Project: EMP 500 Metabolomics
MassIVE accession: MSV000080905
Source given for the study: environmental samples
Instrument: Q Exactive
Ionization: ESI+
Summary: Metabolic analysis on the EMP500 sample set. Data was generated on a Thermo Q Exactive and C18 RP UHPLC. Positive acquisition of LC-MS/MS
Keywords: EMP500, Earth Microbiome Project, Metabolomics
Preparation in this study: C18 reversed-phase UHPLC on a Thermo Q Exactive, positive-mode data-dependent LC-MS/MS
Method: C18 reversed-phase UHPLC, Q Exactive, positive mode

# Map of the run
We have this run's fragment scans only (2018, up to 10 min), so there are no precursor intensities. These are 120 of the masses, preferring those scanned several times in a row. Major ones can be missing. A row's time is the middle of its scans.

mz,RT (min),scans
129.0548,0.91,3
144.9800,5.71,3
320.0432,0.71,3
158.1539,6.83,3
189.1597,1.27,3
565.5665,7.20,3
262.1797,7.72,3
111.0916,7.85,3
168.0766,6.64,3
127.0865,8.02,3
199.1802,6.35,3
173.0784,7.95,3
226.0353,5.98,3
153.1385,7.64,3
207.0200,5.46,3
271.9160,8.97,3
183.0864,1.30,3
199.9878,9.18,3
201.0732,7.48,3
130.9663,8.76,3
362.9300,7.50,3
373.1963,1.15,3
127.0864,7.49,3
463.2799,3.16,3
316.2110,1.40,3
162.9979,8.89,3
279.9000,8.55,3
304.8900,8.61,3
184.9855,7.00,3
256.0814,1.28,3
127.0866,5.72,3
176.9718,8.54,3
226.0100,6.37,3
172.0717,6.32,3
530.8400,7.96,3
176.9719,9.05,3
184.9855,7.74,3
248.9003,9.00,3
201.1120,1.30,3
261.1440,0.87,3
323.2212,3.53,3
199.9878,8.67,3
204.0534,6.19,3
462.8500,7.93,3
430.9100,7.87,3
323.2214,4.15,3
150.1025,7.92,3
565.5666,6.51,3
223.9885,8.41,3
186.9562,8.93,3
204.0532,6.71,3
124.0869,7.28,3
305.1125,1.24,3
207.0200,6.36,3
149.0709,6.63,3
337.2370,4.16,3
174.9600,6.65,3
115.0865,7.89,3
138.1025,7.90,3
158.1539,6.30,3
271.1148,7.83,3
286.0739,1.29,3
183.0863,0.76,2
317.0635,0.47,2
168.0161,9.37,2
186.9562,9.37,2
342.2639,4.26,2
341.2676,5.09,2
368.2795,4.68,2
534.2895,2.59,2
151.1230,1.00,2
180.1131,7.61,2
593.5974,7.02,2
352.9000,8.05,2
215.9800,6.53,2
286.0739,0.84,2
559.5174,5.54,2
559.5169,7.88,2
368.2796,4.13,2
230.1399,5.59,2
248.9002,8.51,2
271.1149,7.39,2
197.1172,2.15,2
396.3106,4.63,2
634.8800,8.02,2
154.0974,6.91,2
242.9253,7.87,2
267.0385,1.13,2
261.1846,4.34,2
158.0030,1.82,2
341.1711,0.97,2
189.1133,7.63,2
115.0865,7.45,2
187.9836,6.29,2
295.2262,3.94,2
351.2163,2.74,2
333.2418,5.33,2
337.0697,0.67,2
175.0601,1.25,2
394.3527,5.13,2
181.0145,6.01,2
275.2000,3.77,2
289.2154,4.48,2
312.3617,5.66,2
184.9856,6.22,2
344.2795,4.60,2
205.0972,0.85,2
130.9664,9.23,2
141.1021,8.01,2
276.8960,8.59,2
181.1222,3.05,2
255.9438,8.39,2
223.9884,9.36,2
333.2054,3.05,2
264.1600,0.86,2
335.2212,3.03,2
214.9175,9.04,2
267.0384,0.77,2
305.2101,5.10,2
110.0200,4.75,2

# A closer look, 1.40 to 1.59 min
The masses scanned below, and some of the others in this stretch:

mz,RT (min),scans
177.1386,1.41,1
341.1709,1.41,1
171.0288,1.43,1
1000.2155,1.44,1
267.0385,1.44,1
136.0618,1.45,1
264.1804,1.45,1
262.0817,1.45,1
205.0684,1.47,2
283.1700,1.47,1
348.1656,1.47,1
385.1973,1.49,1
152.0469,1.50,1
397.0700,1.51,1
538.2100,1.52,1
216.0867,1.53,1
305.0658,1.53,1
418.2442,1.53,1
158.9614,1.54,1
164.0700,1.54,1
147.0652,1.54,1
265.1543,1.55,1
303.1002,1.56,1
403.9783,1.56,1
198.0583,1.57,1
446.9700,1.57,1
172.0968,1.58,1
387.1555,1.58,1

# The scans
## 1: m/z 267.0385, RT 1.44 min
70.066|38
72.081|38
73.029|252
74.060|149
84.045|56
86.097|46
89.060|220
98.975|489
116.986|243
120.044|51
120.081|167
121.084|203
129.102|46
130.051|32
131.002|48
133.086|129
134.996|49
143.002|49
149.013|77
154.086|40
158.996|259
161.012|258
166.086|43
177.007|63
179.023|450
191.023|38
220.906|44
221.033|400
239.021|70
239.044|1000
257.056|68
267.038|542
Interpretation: Ion formula probably C12H8N2NaO4+. This ion alone may not settle the call.

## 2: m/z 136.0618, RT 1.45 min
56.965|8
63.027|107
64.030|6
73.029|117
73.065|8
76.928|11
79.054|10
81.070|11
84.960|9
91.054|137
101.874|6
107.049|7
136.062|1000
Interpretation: Ion formula probably C5H6N5+.

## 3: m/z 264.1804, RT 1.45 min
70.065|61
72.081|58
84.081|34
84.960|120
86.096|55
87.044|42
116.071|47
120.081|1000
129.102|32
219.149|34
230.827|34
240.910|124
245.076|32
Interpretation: Ion formula probably C12H26NO5+. This ion alone may not settle the call. Estimated probability 0.77.
Annotated peaks:
- m/z 70.065 C4H8N+
- m/z 72.081 C4H10N+
- m/z 86.096 C5H12N+
- m/z 87.044 C4H7O2+
- m/z 116.071 C5H10NO2+
- m/z 120.081 C8H10N+

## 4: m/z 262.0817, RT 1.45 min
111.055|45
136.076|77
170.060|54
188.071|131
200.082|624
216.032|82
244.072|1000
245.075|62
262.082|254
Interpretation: C12H12N3O4+; most likely C12H11N3O4 as [M+H]+. No structure assigned. Estimated probability 0.83.
Annotated peaks:
- m/z 111.055 C5H7N2O+
- m/z 136.076 C8H10NO+
- m/z 170.060 C11H8NO+ (loss of CH4N2O3)
- m/z 188.071 C11H10NO2+ (loss of CH2N2O2)
- m/z 200.082 C11H10N3O+ (loss of CH2O3)
- m/z 244.072 C12H10N3O3+ (loss of H2O)
- m/z 262.082 C12H12N3O4+ (precursor)
Candidates for C12H11N3O4 [M+H]+, with the chance of each:
- 5-nitro-3-nitroso-6,7,8,9-tetrahydro-1H-benzo[g]indol-2-ol, O=Nc1c(O)[nH]c2c3c(c([N+](=O)[O-])cc12)CCCC3 (34%)
- Cn1c(=O)[nH]c(=O)c2c(C(=O)O)c3c(nc21)CCC3 (5%)
- Cn1c(C(=O)O)c(NC=O)c(=O)n1-c1ccccc1 (in silico) (3%)
- something else (58%)

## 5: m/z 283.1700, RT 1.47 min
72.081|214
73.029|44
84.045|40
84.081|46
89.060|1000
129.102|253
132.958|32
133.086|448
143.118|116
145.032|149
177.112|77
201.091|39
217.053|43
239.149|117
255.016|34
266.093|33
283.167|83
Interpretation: By mass alone: 89.060 C4H9O2+, 72.081 C4H10N+.

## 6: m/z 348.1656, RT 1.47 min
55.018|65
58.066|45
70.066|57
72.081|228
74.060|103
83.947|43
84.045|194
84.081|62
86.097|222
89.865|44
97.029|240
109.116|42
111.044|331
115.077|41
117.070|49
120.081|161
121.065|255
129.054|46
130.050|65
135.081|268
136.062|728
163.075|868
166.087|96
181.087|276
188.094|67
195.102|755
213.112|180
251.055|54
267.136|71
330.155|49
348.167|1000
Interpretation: By mass alone: 135.081 C9H11O+, 130.050 C5H8NO3+, 121.065 C8H9O+, 120.081 C8H10N+, 117.070 C9H9+, 97.029 C5H5O2+, 86.097 C5H12N+, 84.081 C5H10N+, 84.045 C4H6NO+, 74.060 C3H8NO+, 72.081 C4H10N+, 70.066 C4H8N+, 58.066 C3H8N+, 55.018 C3H3O+.

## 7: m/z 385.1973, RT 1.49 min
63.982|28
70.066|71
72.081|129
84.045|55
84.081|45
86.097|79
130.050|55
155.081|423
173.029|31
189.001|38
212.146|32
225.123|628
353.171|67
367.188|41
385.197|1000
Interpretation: Neutral losses: CH4O to 353.171. Formula candidates: C18H29N2O7+ 0.67. Top candidate: [M+H]+ of C18H28N2O7. Under C18H29N2O7+: assigned product ions: 367.188 C18H27N2O6+, 353.171 C17H25N2O6+, 225.123 C11H17N2O3+, 155.081 C7H11N2O2+, 130.050 C5H8NO3+, 86.097 C5H12N+, 84.081 C5H10N+, 84.045 C4H6NO+, 72.081 C4H10N+, 70.066 C4H8N+.

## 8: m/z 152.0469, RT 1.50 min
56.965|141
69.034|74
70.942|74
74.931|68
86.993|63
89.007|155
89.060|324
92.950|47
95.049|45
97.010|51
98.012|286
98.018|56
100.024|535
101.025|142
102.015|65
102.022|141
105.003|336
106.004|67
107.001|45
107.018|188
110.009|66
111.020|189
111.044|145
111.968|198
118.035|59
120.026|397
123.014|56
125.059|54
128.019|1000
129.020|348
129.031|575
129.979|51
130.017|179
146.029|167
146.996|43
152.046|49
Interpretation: By mass alone: 89.060 C4H9O2+, 69.034 C4H5O+.

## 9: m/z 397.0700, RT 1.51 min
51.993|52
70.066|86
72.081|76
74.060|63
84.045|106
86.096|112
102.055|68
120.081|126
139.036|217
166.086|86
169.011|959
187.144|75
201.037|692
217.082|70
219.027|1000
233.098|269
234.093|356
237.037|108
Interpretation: By mass alone: 120.081 C8H10N+, 102.055 C4H8NO2+, 86.096 C5H12N+, 84.045 C4H6NO+, 74.060 C3H8NO+, 72.081 C4H10N+, 70.066 C4H8N+.

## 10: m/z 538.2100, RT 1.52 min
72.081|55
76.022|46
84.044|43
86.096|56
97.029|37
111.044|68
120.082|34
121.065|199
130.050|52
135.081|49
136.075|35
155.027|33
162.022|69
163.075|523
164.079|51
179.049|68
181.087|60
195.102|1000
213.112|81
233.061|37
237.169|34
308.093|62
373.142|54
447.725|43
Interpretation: By mass alone: 130.050 C5H8NO3+, 121.065 C8H9O+, 86.096 C5H12N+, 72.081 C4H10N+. Formula candidates: C26H36NO9S+ 0.49.

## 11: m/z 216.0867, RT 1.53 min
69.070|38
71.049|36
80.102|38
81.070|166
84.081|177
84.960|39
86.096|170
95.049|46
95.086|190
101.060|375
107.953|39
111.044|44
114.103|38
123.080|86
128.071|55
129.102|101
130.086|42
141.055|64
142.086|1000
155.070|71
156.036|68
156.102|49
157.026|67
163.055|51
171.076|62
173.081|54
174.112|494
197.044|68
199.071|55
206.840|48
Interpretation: Ion formula probably C9H14NO5+. Estimated probability 0.55.
Annotated peaks:
- m/z 81.070 C6H9+
- m/z 84.081 C5H10N+
- m/z 86.096 C5H12N+
- m/z 95.049 C6H7O+
- m/z 95.086 C7H11+
- m/z 101.060 C5H9O2+
- m/z 111.044 C6H7O2+
- m/z 123.080 C8H11O+ (loss of CH3NO4)
- m/z 128.071 C6H10NO2+ (loss of C3H4O3)
- m/z 130.086 C6H12NO2+ (loss of C3H2O3)
- m/z 141.055 C7H9O3+ (loss of C2H5NO2)
- m/z 142.086 C7H12NO2+ (loss of C2H2O3)
- m/z 155.070 C8H11O3+ (loss of CH3NO2)
- m/z 173.081 C8H13O4+ (loss of HNCO)

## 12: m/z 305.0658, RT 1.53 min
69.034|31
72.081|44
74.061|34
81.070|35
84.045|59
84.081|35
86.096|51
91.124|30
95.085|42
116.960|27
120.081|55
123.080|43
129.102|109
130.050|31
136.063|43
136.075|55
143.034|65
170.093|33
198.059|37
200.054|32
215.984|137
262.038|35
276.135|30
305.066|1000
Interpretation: By mass alone: 130.050 C5H8NO3+, 129.102 C6H13N2O+, 95.085 C7H11+, 86.096 C5H12N+, 84.081 C5H10N+, 84.045 C4H6NO+, 81.070 C6H9+, 74.061 C3H8NO+, 72.081 C4H10N+, 69.034 C4H5O+.

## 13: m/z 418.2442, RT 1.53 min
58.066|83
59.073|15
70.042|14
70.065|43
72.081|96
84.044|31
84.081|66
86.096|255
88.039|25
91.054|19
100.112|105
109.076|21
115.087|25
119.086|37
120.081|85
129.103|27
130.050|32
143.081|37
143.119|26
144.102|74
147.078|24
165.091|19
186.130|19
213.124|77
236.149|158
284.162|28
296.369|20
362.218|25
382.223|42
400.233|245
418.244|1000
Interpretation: Neutral losses: H2O to 400.233, 2 H2O to 382.223. Formula candidates: C21H32N5O4+ 0.55. Top candidate: [M+H]+ of C21H31N5O4. Under C21H32N5O4+: assigned ions: 400.233 C21H30N5O3+, 382.223 C21H28N5O2+, 362.218 C18H28N5O3+, 284.162 C13H22N3O4+, 213.124 C10H17N2O3+, 165.091 C10H13O2+, 144.102 C7H14NO2+, 143.119 C7H15N2O+, 143.081 C6H11N2O2+, 130.050 C5H8NO3+, 129.103 C6H13N2O+, 120.081 C8H10N+, 119.086 C9H11+, 115.087 C5H11N2O+, 109.076 C6H9N2+, 100.112 C6H14N+, 91.054 C7H7+, 88.039 C3H6NO2+, 86.096 C5H12N+, 84.081 C5H10N+, 84.044 C4H6NO+, 72.081 C4H10N+, 70.065 C4H8N+, 58.066 C3H8N+.

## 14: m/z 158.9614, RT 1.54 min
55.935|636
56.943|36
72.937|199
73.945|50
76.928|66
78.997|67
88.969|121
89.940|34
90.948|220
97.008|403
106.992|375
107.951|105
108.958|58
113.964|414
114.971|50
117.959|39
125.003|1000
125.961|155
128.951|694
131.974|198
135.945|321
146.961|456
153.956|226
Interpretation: Reads as salt cluster ion. Estimated probability 0.80.

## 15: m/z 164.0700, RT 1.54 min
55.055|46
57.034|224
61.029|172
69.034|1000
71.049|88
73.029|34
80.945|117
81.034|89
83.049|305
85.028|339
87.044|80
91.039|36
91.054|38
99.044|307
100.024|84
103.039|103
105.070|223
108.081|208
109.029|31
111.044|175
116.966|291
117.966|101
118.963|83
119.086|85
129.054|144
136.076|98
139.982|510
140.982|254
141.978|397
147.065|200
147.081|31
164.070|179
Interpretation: Ion formula probably C9H10NO2+. Estimated probability 0.63.
Annotated peaks:
- m/z 55.055 C4H7+
- m/z 57.034 C3H5O+
- m/z 61.029 C2H5O2+
- m/z 69.034 C4H5O+ (loss of C5H5NO)
- m/z 71.049 C4H7O+ (loss of C5H3NO)
- m/z 81.034 C5H5O+ (loss of C4H5NO)
- m/z 83.049 C5H7O+ (loss of C4H3NO)
- m/z 85.028 C4H5O2+ (loss of C5H5N)
- m/z 87.044 C4H7O2+ (loss of C5H3N)
- m/z 99.044 C5H7O2+ (loss of C4H3N)
- m/z 105.070 C8H9+ (loss of CHNO2)
- m/z 108.081 C7H10N+ (loss of C2O2)
- m/z 111.044 C6H7O2+ (loss of C3H3N)
- m/z 136.076 C8H10NO+ (loss of CO)
- m/z 164.070 C9H10NO2+ (precursor)

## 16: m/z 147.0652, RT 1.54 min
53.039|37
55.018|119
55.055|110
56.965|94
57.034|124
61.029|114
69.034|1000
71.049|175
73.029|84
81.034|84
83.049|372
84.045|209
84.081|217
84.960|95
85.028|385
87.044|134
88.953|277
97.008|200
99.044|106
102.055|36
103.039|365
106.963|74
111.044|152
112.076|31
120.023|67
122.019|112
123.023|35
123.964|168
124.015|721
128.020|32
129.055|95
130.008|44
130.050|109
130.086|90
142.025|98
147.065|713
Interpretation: Neutral losses: 2 H2O to 111.044, C2H4O2 to 87.044, CH2O2 + H2O to 83.049. By mass alone: 103.039 C4H7O3+, 87.044 C4H7O2+, 85.028 C4H5O2+, 84.081 C5H10N+, 84.045 C4H6NO+, 83.049 C5H7O+, 81.034 C5H5O+, 73.029 C3H5O2+, 71.049 C4H7O+, 69.034 C4H5O+, 61.029 C2H5O2+, 57.034 C3H5O+, 55.055 C4H7+, 55.018 C3H3O+.

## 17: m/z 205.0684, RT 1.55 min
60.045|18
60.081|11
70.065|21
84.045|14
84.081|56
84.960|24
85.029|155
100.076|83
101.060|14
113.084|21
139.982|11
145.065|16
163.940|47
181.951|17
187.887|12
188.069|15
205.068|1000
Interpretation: By mass alone: 84.081 C5H10N+, 84.045 C4H6NO+, 70.065 C4H8N+, 60.045 C2H6NO+.

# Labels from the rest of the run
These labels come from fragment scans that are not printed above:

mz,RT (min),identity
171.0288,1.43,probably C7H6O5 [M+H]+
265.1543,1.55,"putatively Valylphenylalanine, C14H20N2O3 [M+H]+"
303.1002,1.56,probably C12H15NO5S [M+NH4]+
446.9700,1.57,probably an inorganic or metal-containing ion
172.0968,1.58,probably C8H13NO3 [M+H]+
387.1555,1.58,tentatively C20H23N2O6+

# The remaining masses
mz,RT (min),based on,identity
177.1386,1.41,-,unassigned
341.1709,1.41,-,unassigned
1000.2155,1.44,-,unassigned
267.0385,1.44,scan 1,tentatively C12H8N2NaO4+
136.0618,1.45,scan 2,tentatively C5H6N5+
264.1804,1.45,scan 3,tentatively C12H26NO5+
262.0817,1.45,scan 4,probably C12H11N3O4 [M+H]+
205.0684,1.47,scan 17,unassigned
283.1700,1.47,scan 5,unassigned
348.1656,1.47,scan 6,unassigned
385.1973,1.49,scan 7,unassigned
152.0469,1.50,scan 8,unassigned
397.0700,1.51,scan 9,unassigned
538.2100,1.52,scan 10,unassigned
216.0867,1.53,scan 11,tentatively C9H14NO5+
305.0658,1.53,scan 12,unassigned
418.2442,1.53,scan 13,unassigned
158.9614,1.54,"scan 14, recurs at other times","probably a salt cluster ion (perhaps background, or a peak's tail)"
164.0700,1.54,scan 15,tentatively C9H10NO2+
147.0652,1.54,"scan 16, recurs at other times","unassigned (perhaps background, or a peak's tail)"
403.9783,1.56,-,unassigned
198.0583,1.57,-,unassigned